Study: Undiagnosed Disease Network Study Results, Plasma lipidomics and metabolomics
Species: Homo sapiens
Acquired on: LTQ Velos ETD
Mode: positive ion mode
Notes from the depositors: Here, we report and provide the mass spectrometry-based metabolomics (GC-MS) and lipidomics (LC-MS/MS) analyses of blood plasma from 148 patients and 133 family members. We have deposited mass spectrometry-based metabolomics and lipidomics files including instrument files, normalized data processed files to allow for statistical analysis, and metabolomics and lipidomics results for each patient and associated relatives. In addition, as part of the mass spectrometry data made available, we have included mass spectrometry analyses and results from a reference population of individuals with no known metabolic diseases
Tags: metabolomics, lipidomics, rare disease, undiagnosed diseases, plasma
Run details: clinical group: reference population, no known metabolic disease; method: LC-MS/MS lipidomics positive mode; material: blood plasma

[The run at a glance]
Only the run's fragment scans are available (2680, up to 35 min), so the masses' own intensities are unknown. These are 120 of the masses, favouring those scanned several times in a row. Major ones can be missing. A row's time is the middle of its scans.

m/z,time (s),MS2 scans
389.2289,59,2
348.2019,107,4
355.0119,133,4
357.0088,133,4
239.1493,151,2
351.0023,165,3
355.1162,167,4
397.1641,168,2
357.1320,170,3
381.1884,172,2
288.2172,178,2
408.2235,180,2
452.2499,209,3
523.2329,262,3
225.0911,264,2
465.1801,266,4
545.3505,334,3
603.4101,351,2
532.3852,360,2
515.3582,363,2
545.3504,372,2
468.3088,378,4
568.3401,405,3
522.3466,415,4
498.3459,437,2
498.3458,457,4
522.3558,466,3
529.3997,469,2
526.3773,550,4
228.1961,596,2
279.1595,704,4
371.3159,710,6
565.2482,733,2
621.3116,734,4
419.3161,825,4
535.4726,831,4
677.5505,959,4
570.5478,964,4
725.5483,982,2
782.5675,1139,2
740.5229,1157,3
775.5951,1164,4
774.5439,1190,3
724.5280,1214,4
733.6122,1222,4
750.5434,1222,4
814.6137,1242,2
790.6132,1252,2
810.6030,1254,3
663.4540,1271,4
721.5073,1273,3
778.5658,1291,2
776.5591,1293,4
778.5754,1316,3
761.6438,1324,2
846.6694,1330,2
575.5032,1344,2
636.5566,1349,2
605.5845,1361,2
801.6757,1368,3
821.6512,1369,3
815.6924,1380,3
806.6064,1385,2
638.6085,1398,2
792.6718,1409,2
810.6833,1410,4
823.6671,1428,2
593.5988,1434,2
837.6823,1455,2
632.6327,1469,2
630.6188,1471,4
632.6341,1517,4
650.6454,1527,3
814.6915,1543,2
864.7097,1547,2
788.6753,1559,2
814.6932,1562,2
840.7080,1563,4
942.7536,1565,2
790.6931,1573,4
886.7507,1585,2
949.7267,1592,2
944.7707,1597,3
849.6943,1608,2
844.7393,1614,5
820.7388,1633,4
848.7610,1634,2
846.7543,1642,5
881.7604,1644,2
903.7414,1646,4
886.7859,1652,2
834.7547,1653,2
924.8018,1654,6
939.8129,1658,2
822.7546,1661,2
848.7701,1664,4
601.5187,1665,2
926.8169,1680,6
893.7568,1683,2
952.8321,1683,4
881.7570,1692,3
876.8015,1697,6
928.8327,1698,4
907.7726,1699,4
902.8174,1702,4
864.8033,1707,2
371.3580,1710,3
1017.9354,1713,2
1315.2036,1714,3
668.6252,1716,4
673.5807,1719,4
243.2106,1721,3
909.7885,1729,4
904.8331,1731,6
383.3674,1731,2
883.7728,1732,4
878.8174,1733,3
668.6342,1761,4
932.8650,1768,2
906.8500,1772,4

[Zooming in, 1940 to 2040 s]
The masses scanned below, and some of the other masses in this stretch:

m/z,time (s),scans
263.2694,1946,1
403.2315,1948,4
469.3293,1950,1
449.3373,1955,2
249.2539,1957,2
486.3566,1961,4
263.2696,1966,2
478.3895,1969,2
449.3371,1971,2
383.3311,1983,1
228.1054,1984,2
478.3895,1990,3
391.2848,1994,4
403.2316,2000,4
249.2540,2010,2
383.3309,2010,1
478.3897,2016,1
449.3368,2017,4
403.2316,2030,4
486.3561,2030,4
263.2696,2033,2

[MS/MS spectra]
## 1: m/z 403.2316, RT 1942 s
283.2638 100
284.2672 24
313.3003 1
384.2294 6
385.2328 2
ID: Ion formula probably C20H35O8+. This scan alone may not settle the call. (p = 0.72)

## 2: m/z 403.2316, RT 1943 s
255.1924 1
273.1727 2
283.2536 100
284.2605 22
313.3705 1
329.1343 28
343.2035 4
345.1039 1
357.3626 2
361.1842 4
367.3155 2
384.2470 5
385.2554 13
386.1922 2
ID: Ion formula probably C20H35O8+. This scan alone may not settle the call. Much of the strong signal is not assigned to this ion.

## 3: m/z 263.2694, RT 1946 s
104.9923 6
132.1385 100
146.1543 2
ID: Ion formula probably C14H35N2O2+. (p = 0.74).
Peak formulas, by exact mass: 132.1385: C7H18NO+

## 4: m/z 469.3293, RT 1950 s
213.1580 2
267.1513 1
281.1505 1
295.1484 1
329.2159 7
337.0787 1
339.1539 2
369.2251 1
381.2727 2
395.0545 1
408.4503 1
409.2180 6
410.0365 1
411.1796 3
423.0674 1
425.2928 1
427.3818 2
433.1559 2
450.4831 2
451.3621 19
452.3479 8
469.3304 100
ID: Ion formula probably C28H46NaO4+. Another ion of the same compound would help confirm this.

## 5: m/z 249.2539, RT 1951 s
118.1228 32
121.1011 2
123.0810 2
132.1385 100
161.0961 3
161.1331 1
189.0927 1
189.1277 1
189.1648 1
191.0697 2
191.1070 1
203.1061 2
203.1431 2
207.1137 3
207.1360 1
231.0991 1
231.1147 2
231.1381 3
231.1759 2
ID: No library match. Formula: undetermined. Fragments with one fitting formula: 132.1385 C7H18NO+, 118.1228 C6H16NO+.

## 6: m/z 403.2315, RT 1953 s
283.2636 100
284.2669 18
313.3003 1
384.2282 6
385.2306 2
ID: Ion formula probably C20H35O8+. This scan alone may not settle the call. (p = 0.60)

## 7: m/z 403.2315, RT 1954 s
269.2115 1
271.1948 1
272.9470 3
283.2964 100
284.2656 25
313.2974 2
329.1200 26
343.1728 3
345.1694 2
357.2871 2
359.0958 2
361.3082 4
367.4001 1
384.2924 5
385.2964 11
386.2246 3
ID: Ion formula probably C20H35O8+. This scan alone may not settle the call. Much of the strong signal is not assigned to this ion.

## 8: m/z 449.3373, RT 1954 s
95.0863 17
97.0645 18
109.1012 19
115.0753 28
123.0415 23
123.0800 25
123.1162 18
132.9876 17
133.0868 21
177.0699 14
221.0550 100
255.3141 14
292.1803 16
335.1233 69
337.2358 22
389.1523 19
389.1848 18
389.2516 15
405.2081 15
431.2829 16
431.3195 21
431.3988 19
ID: Ion formula probably C26H45N2O4+.

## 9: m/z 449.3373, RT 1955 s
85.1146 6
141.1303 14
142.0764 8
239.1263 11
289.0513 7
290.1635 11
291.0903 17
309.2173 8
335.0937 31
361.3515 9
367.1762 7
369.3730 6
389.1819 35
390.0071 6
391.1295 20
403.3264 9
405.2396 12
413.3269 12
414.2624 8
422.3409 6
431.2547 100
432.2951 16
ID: Ion formula probably C26H45N2O4+. This scan alone may not settle the call. Much of the strong signal is not assigned to this ion.

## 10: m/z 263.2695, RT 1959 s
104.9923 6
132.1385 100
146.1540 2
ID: Ion formula probably C14H35N2O2+. (p = 0.74).
Peak formulas, by exact mass: 132.1385: C7H18NO+

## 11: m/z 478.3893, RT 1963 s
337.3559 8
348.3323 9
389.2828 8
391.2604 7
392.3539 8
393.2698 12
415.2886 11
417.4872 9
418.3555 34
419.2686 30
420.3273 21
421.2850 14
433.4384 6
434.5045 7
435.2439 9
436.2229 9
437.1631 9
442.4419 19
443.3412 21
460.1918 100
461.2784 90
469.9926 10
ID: Ion formula probably C29H52NO4+. Much of the strong signal is not assigned to this ion.

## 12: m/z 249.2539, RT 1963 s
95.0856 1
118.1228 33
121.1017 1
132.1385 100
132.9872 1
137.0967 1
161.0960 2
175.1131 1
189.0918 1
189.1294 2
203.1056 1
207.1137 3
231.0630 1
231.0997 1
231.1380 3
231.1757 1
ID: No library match. Formula: undetermined. Fragments with one fitting formula: 132.1385 C7H18NO+, 118.1228 C6H16NO+.

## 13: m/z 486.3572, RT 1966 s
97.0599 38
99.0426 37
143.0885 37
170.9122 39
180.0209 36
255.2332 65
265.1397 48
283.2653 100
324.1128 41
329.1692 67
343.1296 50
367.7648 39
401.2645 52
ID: Ion formula probably C30H48NO4+. This scan alone may not settle the call.

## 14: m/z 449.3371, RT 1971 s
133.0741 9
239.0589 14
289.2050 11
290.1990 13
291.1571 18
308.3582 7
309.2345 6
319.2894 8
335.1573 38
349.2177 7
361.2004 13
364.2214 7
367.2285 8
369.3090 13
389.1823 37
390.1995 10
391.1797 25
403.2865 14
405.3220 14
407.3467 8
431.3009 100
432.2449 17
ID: Ion formula probably C26H45N2O4+. This scan alone may not settle the call.

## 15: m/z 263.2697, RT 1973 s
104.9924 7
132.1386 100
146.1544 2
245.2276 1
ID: Ion formula probably C14H35N2O2+. (p = 0.74).
Peak formulas, by exact mass: 132.1386: C7H18NO+

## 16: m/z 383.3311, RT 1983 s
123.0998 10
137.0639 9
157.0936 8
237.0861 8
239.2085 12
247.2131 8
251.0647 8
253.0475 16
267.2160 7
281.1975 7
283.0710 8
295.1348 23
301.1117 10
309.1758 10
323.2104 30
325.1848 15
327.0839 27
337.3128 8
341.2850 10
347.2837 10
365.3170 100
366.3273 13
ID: Ion formula probably C27H43O+.

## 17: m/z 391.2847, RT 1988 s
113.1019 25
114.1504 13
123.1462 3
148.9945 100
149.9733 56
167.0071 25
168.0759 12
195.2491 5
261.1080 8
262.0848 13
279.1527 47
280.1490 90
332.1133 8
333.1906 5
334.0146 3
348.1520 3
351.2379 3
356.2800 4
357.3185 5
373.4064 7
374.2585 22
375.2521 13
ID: The ion is C24H39O4+. This scan alone may not settle the call. Much of the strong signal is not assigned to this ion.

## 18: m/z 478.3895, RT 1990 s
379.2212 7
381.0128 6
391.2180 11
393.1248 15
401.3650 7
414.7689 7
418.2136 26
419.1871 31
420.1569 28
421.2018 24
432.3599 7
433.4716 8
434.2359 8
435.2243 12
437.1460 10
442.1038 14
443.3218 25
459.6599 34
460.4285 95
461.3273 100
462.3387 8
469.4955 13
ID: Ion formula probably C29H52NO4+. This scan alone may not settle the call. Much of the strong signal is not assigned to this ion.

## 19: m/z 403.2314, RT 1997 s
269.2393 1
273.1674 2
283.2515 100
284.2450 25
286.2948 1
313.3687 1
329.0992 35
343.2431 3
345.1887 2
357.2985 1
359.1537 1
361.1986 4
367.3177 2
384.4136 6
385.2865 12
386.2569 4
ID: Ion formula probably C20H35O8+. This scan alone may not settle the call. Much of the strong signal is not assigned to this ion.

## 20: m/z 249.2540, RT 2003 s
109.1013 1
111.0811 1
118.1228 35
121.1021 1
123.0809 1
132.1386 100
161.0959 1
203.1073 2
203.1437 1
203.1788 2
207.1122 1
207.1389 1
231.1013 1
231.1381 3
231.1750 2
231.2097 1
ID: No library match. Formula: undetermined. Fragments with one fitting formula: 132.1386 C7H18NO+, 118.1228 C6H16NO+.

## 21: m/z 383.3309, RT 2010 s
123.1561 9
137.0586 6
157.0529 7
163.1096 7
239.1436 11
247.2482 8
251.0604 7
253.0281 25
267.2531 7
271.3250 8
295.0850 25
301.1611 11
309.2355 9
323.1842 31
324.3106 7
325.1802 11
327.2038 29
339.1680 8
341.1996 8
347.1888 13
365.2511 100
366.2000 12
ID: Ion formula probably C27H43O+. This scan alone may not settle the call. Much of the strong signal is not assigned to this ion.

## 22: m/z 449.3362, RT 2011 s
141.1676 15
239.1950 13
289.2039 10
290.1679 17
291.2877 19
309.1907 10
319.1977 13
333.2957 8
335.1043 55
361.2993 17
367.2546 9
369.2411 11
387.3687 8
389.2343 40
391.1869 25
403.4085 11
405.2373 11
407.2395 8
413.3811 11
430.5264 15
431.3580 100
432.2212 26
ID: Ion formula probably C26H45N2O4+. This scan alone may not settle the call. Much of the strong signal is not assigned to this ion.

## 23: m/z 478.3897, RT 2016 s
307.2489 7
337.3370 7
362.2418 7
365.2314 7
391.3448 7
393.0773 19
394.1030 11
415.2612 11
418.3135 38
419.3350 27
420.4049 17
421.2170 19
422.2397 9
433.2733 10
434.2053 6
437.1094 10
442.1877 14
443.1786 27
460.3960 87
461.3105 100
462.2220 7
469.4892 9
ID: Ion formula probably C29H52NO4+. This scan alone may not settle the call. Much of the strong signal is not assigned to this ion.

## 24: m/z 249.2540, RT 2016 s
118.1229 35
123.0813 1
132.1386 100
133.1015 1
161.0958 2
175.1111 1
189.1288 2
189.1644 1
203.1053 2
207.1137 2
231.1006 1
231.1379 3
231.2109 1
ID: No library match. Formula: undetermined. Fragments with one fitting formula: 132.1386 C7H18NO+, 118.1229 C6H16NO+.

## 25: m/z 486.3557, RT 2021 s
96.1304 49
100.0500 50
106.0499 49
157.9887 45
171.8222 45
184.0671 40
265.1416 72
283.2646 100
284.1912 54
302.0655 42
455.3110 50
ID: Ion formula probably C30H48NO4+. This scan alone may not settle the call.

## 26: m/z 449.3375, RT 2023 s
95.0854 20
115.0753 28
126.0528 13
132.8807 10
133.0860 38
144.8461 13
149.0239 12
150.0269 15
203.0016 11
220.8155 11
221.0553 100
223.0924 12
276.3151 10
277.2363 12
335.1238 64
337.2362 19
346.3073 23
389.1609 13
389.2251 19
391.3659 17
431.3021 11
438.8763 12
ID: Ion formula probably C26H45N2O4+.

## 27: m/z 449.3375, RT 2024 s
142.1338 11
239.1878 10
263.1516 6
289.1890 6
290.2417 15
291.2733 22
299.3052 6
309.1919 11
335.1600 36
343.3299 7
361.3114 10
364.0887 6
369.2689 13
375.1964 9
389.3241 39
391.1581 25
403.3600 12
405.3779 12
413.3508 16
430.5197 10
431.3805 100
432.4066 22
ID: Ion formula probably C26H45N2O4+. This scan alone may not settle the call. Much of the strong signal is not assigned to this ion.

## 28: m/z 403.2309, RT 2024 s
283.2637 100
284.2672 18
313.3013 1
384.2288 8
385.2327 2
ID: Ion formula probably C20H35O8+. This scan alone may not settle the call. (p = 0.69)

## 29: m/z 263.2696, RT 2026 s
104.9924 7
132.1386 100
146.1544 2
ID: Ion formula probably C14H35N2O2+. (p = 0.74).
Peak formulas, by exact mass: 132.1386: C7H18NO+

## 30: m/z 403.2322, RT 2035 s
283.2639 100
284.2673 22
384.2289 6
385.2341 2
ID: Ion formula probably C20H35O8+. (p = 0.55)

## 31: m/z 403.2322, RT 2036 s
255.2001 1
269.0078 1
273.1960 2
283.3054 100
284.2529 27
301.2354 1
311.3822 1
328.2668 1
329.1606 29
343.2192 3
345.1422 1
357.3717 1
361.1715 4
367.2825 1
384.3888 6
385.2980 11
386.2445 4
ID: Ion formula probably C20H35O8+. This scan alone may not settle the call. Much of the strong signal is not assigned to this ion.

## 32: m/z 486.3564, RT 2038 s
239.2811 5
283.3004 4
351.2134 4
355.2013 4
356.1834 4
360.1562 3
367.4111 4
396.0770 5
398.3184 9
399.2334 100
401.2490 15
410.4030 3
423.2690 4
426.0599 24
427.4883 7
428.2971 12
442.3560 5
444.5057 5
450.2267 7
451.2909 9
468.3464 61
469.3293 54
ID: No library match. Formula: undetermined. Mass differences fit NH3 to 469.3293, H2O to 468.3464.

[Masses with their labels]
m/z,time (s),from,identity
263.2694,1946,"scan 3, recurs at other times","tentatively C14H35N2O2+ (perhaps background, or a peak's tail)"
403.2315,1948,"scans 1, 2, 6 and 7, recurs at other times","tentatively C20H35O8+ (perhaps background, or a peak's tail)"
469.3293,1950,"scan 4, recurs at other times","tentatively C28H46NaO4+ (perhaps background, or a peak's tail)"
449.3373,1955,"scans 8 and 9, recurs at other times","tentatively C26H45N2O4+ (perhaps background, or a peak's tail)"
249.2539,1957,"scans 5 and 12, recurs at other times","unknown (perhaps background, or a peak's tail)"
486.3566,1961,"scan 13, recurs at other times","tentatively C30H48NO4+ (perhaps background, or a peak's tail)"
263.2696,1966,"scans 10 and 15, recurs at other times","tentatively C14H35N2O2+ (perhaps background, or a peak's tail)"
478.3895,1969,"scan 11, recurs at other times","tentatively C29H52NO4+ (the spectrum may be mixed) (perhaps background, or a peak's tail)"
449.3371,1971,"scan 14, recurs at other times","tentatively C26H45N2O4+ (perhaps background, or a peak's tail)"
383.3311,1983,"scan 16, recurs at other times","tentatively C27H43O+ (perhaps background, or a peak's tail)"
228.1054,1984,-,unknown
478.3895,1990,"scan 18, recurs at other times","tentatively C29H52NO4+ (the spectrum may be mixed) (perhaps background, or a peak's tail)"
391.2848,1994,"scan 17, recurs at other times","probably C24H39O4+ (the spectrum may be mixed) (perhaps background, or a peak's tail)"
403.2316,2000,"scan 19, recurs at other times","tentatively C20H35O8+ (the spectrum may be mixed) (perhaps background, or a peak's tail)"
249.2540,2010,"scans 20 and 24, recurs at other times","unknown (perhaps background, or a peak's tail)"
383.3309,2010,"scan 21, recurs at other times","tentatively C27H43O+ (the spectrum may be mixed) (perhaps background, or a peak's tail)"
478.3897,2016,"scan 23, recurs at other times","tentatively C29H52NO4+ (the spectrum may be mixed) (perhaps background, or a peak's tail)"
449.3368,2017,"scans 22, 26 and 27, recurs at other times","tentatively C26H45N2O4+ (the spectrum may be mixed) (perhaps background, or a peak's tail)"
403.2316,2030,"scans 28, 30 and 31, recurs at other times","tentatively C20H35O8+ (perhaps background, or a peak's tail)"
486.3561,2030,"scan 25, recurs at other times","tentatively C30H48NO4+ (perhaps background, or a peak's tail)"
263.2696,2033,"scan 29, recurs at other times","tentatively C14H35N2O2+ (perhaps background, or a peak's tail)"